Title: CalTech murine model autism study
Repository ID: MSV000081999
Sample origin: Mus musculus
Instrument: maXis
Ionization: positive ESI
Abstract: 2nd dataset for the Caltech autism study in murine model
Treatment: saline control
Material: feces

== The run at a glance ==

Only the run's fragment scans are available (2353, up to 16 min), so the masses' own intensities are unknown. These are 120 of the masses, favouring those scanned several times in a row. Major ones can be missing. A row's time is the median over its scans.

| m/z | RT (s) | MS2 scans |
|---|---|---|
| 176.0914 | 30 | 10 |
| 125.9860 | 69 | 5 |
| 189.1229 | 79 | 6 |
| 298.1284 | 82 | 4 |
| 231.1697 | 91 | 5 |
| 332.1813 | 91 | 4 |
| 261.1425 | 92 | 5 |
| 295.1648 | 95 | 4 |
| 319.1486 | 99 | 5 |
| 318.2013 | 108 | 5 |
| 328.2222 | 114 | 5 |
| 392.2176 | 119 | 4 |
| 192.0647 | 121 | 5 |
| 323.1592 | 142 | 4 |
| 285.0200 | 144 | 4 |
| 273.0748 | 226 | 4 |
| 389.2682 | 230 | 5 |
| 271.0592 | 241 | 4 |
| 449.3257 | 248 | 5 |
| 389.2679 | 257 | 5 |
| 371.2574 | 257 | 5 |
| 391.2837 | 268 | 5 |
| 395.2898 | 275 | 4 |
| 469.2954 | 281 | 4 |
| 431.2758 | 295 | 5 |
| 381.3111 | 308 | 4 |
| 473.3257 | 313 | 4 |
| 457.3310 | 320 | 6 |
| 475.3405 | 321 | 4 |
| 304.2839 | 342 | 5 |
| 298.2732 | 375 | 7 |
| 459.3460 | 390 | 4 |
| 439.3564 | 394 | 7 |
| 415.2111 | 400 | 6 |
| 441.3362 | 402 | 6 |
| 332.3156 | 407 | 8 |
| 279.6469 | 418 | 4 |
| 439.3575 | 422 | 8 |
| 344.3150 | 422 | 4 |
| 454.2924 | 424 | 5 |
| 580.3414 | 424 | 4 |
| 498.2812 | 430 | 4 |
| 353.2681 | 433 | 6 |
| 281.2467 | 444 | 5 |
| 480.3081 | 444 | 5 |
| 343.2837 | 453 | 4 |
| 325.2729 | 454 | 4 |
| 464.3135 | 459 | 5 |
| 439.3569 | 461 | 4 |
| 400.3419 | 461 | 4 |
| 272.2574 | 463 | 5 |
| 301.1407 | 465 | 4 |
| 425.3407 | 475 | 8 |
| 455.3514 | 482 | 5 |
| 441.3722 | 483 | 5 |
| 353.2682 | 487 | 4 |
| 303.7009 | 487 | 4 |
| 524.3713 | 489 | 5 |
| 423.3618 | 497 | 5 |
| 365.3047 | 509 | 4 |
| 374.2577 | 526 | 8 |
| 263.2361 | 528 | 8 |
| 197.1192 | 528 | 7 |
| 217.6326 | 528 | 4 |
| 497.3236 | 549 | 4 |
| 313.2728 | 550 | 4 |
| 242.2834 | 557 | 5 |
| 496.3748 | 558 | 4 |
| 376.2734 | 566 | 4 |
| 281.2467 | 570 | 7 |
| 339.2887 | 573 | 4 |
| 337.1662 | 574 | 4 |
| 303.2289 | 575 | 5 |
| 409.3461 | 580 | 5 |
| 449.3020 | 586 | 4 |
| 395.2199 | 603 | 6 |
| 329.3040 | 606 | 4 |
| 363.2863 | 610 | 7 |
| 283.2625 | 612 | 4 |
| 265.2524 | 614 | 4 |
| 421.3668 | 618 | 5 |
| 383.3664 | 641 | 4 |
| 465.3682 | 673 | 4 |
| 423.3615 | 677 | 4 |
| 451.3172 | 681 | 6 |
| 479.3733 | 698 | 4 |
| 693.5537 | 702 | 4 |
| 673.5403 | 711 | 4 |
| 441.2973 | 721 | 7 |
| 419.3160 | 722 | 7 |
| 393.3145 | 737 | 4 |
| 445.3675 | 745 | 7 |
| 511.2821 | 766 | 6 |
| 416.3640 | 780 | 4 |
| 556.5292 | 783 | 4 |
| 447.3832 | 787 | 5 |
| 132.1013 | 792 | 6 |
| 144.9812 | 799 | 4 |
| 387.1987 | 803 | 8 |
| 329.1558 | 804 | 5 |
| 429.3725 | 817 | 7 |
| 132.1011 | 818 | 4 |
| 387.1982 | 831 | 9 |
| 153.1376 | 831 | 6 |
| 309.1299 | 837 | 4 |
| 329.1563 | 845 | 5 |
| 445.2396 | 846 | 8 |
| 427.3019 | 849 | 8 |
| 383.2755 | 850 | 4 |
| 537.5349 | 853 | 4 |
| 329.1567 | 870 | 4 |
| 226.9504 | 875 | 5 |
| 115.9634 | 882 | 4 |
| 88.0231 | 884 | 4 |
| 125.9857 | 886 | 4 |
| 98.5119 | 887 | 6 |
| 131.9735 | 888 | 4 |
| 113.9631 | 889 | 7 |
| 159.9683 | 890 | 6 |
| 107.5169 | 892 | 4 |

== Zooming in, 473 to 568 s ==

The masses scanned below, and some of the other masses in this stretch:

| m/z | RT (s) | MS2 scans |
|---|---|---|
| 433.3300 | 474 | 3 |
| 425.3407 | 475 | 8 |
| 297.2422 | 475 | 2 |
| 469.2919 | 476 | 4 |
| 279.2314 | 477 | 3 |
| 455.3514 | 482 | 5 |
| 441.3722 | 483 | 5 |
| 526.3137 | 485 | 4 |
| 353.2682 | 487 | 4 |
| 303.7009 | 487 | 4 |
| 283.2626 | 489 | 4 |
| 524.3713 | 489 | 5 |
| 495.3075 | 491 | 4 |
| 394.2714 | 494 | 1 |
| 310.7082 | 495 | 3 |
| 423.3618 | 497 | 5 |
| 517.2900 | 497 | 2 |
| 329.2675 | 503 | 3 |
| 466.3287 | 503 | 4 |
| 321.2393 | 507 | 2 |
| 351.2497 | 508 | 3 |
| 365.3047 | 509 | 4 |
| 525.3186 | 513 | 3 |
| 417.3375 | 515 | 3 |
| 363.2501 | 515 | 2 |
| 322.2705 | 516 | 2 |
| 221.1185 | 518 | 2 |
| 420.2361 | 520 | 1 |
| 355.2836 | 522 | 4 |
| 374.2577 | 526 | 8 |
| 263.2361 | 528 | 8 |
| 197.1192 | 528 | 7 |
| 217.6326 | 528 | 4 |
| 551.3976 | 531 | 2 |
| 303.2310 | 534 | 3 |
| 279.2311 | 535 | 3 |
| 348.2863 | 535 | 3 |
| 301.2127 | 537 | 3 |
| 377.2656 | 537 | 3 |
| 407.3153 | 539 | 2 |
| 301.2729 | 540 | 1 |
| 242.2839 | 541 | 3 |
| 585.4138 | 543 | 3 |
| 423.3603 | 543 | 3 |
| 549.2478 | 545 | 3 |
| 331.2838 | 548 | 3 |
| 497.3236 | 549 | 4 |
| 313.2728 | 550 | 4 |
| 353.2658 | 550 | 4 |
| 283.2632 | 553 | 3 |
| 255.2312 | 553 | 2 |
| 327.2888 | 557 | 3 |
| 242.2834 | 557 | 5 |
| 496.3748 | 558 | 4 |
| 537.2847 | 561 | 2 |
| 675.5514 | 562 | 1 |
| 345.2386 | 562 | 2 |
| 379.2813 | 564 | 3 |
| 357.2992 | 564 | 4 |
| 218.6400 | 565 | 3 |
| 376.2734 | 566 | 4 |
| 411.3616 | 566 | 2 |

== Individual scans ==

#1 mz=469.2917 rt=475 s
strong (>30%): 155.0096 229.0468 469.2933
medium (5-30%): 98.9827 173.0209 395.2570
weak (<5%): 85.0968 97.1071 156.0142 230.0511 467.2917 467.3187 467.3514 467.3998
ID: [M+H]+ of LPG O-16:1, C22H45O8P. (p = 0.91).
Assigned peaks:
155.0096 = C3H8O5P+
173.0209 = C3H10O6P+
229.0468 = C6H14O7P+
469.2933 = precursor

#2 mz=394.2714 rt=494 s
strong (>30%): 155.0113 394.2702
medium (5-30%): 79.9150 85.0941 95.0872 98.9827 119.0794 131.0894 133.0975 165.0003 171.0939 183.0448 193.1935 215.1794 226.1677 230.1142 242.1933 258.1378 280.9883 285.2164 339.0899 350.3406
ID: Tentative composition C24H37NNaO2+. Another ion of the same compound would help confirm this.

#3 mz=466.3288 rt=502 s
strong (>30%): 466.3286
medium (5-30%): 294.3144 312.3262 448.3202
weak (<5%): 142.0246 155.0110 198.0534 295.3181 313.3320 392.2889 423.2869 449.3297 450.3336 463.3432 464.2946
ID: Ion C23H49NO6P+, likely [M+H]+ of C23H48NO6P; structure open. (p = 0.93). Class: Glycerophospholipids.
Assigned peaks:
294.3144 = C20H40N+
423.2869 = C21H44O6P+
466.3286 = precursor
Structure candidates for C23H48NO6P [M+H]+, most likely first:
9% CCCCCCCCC=CCCCCCCCCNCCOP(=O)(O)OCC(O)CO (in silico)
91% not listed

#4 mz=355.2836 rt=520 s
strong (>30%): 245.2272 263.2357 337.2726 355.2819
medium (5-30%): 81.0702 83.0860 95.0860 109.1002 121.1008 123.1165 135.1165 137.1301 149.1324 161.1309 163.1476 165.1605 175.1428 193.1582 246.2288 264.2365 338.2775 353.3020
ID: C21H38O4, seen as [M+H]+: MG 18:2. The chain is known only by its carbons and double bonds.
Assigned peaks:
81.0702 = C6H9+
83.0860 = C6H11+
95.0860 = C7H11+
109.1002 = C8H13+
121.1008 = C9H13+
123.1165 = C9H15+
135.1165 = C10H15+
149.1324 = C11H17+
161.1309 = C12H17+
163.1476 = C12H19+
263.2357 = C18H31O+
337.2726 = C21H37O3+
355.2819 = precursor

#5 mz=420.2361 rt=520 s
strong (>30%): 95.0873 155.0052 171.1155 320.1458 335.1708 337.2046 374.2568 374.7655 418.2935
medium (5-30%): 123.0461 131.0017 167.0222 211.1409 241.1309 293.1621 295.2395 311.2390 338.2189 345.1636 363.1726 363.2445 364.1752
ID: Low-mass fragments fit 171.1155 C13H15+. No formula scored well. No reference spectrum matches.

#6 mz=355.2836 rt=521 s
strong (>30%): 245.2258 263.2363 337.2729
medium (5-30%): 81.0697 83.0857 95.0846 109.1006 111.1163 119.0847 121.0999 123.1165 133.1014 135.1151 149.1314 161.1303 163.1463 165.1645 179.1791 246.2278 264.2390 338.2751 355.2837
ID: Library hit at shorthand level: MG 18:2 | C21H38O4 | [M+H]+. Double-bond position and branching are not determined.
Assigned peaks:
81.0697 = C6H9+
83.0857 = C6H11+
95.0846 = C7H11+
109.1006 = C8H13+
111.1163 = C8H15+
119.0847 = C9H11+
121.0999 = C9H13+
123.1165 = C9H15+
133.1014 = C10H13+
149.1314 = C11H17+
179.1791 = C13H23+
245.2258 = C18H29+
263.2363 = C18H31O+
337.2729 = C21H37O3+
355.2837 = precursor

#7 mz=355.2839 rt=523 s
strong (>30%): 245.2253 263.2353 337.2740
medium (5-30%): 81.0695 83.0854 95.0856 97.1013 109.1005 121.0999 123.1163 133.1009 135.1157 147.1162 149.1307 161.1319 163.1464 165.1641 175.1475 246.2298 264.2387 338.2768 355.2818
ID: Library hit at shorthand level: MG 18:2 | C21H38O4 | [M+H]+. The chain is known only by its carbons and double bonds.
Assigned peaks:
81.0695 = C6H9+
83.0854 = C6H11+
95.0856 = C7H11+
97.1013 = C7H13+
109.1005 = C8H13+
121.0999 = C9H13+
123.1163 = C9H15+
133.1009 = C10H13+
135.1157 = C10H15+
147.1162 = C11H15+
161.1319 = C12H17+
165.1641 = C12H21+
175.1475 = C13H19+
245.2253 = C18H29+
263.2353 = C18H31O+
355.2818 = precursor

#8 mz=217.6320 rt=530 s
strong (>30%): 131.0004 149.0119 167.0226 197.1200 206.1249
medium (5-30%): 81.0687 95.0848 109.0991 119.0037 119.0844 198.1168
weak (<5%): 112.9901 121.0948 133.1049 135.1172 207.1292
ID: No formula scored well. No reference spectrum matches.

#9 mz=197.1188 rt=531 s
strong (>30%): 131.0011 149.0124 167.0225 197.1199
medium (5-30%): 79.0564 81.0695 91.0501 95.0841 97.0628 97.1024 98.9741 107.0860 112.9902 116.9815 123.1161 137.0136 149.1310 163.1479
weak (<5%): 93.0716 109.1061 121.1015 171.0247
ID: Low-mass fragments fit 81.0695 C6H9+. No formula scored well. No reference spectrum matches.

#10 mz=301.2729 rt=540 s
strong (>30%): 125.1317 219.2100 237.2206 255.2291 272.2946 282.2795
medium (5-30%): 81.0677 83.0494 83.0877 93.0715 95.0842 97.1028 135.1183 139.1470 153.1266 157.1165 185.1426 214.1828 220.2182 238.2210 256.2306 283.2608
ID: Composition C18H37O3+; not identified further. Some main peaks are unassigned, so the spectrum may be mixed.

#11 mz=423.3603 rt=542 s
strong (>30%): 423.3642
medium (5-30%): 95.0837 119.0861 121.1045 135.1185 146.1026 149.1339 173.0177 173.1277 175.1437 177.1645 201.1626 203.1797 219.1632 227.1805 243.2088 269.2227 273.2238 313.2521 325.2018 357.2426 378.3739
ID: Low-mass fragments fit 173.1277 C8H17N2O2+. No formula scored well. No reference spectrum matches.

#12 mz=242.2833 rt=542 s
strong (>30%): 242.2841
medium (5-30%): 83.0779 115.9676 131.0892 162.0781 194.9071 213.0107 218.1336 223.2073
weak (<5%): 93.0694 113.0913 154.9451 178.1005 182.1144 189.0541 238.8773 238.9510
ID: Tentative composition C16H36N+.

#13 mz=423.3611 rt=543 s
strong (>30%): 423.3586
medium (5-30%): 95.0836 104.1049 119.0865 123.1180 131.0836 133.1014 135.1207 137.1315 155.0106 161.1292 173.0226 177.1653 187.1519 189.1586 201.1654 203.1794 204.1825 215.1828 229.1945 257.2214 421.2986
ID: Composition C30H47O+; not identified further.

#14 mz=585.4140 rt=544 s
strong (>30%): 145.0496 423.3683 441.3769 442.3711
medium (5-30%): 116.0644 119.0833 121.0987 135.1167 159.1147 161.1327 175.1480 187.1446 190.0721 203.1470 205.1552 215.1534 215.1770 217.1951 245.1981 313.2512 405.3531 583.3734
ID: Tentative composition C36H57O6+.

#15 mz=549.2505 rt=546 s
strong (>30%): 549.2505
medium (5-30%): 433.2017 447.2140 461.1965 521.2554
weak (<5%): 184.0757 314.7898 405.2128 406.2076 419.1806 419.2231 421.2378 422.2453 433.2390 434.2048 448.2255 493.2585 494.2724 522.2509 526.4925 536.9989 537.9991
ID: Tentative composition C32H38ClN2O4+. (p = 0.58).
Assigned peaks:
184.0757 = C12H10NO+
419.2231 = C27H32ClN2+
421.2378 = C27H34ClN2+
422.2453 = C30H32NO+
433.2017 = C27H30ClN2O+
433.2390 = C28H34ClN2+
447.2140 = C25H34ClNO4+•
448.2255 = C31H30NO2+
461.1965 = C28H30ClN2O2+
493.2585 = C30H38ClN2O2+
521.2554 = C31H38ClN2O3+
549.2505 = precursor
Structure candidates for C32H39ClN2O5 [M+H-H2O]+, most likely first:
38% CC1C(=O)N(C)CC=CCCCCCN2CC3(CCCc4cc(Cl)ccc43)COc3ccc(cc32)C1(O)C(=O)O
62% not listed

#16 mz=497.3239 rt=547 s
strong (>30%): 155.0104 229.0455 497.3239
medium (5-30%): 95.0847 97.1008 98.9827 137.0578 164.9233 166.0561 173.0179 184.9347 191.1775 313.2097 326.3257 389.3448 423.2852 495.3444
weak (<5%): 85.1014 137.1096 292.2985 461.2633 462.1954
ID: Probably LPG O-18:1, C24H49O8P, as [M+H]+. A better scan would help confirm this. (p = 0.74).
Assigned peaks:
85.1014 = C6H13+
95.0847 = C7H11+
97.1008 = C7H13+
155.0104 = C3H8O5P+
229.0455 = C6H14O7P+
423.2852 = C21H44O6P+
497.3239 = precursor

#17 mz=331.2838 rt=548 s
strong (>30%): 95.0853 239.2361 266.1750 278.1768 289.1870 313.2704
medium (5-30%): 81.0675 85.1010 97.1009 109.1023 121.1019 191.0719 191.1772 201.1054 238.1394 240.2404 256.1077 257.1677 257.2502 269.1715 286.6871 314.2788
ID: Composition C19H39O4+; not identified further.

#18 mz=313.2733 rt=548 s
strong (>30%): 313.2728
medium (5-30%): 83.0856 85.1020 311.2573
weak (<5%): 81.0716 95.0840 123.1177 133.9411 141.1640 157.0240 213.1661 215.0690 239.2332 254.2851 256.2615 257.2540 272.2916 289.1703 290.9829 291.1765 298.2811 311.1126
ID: Tentative composition C19H37O3+.

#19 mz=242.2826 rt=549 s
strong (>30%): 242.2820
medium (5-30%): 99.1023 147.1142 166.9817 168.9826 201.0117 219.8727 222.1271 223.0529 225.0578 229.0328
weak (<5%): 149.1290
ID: Tentative composition C16H36N+. A better scan would help confirm this.

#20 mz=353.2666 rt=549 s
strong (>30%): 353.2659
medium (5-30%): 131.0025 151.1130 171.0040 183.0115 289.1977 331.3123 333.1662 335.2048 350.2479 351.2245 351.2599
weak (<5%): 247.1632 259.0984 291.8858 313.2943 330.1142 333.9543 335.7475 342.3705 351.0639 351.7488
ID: Composition C19H38NaO4+; not identified further. Another ion of the same compound would help confirm this.

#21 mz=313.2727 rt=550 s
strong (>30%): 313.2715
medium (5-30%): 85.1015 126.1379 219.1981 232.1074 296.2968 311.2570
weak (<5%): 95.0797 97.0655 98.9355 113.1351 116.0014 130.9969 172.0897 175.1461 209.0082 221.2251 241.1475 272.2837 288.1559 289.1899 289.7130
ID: Tentative composition C19H37O3+.

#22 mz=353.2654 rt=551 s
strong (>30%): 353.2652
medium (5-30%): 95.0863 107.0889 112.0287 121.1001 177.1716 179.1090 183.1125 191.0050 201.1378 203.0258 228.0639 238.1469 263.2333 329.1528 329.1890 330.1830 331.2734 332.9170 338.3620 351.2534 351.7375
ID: Composition C19H38NaO4+; not identified further. Another ion of the same compound would help confirm this.

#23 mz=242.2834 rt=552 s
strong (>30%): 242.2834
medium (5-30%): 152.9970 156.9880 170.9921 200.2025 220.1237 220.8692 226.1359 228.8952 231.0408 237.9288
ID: Tentative composition C16H36N+.

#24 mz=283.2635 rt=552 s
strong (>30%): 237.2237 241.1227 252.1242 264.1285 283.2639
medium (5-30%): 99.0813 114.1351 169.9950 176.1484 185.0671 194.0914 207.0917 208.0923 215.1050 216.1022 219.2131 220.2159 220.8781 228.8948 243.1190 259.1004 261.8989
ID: Tentative composition C18H35O2+. A better scan would help confirm this. Some main peaks are unassigned, so the spectrum may be mixed.

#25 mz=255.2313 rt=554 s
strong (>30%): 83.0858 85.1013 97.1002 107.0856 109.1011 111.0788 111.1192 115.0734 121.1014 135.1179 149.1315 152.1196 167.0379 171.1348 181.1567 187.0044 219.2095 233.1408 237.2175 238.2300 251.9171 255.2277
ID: Ion C16H31O2+, likely [M+H]+ of C16H30O2; structure open.

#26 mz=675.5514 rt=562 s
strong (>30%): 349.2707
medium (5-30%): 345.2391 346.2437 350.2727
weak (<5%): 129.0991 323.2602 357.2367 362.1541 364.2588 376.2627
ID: Composition C40H76NaO6+; not identified further. Another ion of the same compound would help confirm this. (p = 0.90).
Assigned peaks:
345.2391 = C20H34NaO3+
349.2707 = C20H38NaO3+

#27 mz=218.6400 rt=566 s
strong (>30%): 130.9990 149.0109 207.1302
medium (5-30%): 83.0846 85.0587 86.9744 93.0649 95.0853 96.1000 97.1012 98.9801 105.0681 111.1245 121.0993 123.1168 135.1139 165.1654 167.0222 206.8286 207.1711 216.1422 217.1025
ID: No formula scored well. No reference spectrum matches.

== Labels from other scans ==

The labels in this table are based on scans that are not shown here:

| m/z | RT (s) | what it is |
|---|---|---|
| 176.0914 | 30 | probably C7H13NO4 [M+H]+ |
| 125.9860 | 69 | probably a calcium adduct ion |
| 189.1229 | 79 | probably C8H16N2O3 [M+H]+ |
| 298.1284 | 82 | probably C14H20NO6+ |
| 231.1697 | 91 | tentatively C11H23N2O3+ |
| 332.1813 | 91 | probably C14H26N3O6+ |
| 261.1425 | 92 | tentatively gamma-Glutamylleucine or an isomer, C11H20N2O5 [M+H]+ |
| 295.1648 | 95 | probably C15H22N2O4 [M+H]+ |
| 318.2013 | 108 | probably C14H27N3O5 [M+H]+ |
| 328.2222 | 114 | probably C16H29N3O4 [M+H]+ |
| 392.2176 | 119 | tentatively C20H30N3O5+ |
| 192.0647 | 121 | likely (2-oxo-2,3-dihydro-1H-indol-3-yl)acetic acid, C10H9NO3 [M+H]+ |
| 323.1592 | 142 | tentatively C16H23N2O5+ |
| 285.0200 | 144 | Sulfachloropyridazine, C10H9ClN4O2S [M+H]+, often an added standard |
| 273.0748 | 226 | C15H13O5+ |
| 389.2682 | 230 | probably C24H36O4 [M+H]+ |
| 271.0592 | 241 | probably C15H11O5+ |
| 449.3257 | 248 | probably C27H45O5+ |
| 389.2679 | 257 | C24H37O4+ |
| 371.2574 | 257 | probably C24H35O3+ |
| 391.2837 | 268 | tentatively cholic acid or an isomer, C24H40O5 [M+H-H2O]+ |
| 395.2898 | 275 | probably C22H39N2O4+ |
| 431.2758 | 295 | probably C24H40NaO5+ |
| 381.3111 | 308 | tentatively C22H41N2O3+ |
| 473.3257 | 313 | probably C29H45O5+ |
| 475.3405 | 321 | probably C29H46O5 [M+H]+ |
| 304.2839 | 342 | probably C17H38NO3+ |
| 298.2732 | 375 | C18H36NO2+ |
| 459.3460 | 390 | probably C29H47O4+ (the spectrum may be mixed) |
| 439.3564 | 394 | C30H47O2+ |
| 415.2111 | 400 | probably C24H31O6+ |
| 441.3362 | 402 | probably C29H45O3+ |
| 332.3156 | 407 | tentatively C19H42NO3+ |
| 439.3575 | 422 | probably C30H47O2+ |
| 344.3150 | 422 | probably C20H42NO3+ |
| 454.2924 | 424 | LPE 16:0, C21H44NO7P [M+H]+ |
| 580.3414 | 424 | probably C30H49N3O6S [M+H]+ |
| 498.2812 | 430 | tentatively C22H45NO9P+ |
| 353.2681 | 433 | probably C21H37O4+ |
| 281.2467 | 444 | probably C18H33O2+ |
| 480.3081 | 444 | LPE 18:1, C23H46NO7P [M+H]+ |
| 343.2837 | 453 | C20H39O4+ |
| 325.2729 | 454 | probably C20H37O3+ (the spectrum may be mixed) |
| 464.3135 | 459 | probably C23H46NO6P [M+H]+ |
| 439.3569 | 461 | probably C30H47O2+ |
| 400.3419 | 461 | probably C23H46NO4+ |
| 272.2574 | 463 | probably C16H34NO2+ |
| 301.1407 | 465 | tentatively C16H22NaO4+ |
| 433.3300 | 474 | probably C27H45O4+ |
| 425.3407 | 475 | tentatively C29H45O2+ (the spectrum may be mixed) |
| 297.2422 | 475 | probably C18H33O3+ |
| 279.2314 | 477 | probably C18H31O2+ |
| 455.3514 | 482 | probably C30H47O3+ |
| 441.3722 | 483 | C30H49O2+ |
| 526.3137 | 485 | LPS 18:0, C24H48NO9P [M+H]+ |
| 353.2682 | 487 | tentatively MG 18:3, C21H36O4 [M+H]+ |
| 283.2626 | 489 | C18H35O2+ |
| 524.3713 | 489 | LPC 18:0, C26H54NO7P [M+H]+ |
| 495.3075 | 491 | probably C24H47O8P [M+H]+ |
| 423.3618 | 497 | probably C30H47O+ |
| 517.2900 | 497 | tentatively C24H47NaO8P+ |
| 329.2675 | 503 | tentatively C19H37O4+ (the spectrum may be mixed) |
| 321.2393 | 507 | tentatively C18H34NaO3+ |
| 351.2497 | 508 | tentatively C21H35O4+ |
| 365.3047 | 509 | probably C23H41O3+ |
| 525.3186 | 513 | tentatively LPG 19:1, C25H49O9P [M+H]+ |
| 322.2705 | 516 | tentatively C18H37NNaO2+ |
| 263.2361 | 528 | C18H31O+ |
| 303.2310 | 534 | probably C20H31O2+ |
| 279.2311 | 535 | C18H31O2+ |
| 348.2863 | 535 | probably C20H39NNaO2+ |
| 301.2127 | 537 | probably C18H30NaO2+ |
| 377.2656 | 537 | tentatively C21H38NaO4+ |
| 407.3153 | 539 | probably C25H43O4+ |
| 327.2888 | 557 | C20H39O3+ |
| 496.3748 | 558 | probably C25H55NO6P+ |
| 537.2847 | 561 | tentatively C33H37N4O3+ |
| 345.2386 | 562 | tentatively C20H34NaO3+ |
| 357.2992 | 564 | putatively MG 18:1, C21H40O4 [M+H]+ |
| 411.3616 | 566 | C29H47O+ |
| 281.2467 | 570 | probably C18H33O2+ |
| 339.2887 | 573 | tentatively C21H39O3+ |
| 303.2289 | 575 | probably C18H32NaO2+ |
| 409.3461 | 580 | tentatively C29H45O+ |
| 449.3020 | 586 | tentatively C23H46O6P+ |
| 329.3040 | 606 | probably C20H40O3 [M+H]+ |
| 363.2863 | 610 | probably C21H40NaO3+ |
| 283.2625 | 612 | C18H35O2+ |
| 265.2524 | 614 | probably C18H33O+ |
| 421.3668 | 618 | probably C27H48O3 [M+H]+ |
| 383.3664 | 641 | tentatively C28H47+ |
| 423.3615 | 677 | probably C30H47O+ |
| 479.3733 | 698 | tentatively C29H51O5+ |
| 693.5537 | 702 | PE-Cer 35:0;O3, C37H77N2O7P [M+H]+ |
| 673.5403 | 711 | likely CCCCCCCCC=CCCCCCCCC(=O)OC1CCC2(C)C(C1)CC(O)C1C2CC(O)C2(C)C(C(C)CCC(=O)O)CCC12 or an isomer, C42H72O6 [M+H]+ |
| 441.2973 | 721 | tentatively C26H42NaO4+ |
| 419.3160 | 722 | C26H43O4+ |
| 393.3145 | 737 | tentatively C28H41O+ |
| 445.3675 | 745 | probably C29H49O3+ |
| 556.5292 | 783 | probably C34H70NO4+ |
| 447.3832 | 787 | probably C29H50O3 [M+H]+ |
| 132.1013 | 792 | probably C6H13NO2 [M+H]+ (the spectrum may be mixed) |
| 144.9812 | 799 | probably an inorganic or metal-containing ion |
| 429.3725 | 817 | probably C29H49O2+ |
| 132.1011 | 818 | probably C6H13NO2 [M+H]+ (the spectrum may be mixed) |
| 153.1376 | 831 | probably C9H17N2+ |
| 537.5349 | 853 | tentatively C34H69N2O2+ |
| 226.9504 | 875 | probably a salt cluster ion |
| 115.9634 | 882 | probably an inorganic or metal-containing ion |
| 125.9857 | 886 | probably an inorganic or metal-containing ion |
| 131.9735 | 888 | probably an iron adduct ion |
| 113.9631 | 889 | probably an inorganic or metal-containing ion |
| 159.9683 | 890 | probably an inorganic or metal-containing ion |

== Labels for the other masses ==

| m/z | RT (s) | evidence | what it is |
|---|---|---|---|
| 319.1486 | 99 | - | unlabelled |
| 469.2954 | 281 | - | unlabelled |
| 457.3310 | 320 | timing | probably [M+H-H2O]+ of the molecule that gives 475.3405 (C29H46O5) |
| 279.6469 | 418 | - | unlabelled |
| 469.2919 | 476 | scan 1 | LPG O-16:1, C22H45O8P [M+H]+ |
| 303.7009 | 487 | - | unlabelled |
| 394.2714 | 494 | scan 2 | tentatively C24H37NNaO2+ |
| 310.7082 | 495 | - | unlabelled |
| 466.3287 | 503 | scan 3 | probably C23H48NO6P [M+H]+ |
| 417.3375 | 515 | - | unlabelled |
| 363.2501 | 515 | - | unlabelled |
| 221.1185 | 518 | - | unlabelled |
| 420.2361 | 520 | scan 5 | unlabelled |
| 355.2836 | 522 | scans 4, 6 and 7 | putatively MG 18:2, C21H38O4 [M+H]+ |
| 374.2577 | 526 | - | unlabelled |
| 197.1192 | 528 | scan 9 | unlabelled |
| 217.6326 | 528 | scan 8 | unlabelled |
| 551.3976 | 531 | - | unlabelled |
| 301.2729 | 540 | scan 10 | probably C18H37O3+ (the spectrum may be mixed) |
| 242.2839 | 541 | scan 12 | tentatively C16H36N+ |
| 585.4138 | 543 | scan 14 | tentatively C36H57O6+ |
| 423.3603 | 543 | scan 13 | probably C30H47O+ |
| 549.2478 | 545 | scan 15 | tentatively C32H38ClN2O4+ |
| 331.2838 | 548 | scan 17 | probably C19H39O4+ |
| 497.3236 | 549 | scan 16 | likely LPG O-18:1, C24H49O8P [M+H]+ |
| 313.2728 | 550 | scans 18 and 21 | tentatively C19H37O3+ |
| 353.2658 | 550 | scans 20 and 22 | probably C19H38NaO4+ |
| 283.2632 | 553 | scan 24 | tentatively C18H35O2+ (the spectrum may be mixed) |
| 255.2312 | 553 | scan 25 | probably C16H30O2 [M+H]+ |
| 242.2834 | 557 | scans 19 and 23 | tentatively C16H36N+ |
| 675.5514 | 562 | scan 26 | probably C40H76NaO6+ |
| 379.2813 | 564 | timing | probably [M+Na]+ of the molecule that gives 357.2992 (putatively MG 18:1) |
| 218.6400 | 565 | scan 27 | unlabelled |
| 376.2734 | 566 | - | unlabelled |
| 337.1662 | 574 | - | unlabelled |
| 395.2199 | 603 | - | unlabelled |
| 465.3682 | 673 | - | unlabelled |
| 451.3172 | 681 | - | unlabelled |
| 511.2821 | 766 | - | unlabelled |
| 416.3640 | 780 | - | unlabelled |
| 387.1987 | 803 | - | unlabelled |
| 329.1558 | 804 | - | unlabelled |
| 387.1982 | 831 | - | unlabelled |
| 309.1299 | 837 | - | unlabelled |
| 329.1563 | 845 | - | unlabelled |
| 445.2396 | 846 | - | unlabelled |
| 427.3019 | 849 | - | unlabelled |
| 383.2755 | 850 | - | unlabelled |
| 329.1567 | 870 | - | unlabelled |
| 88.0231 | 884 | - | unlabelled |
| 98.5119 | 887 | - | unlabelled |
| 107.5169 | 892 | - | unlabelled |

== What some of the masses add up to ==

- At 321 s, 2 masses probably come from one molecule, C29H46O5: 475.3405 [M+H]+ and 457.3310 [M+H-H2O]+.
- At 564 s, 2 masses probably come from one molecule, putatively MG 18:1 (C21H40O4): 357.2992 [M+H]+ and 379.2813 [M+Na]+.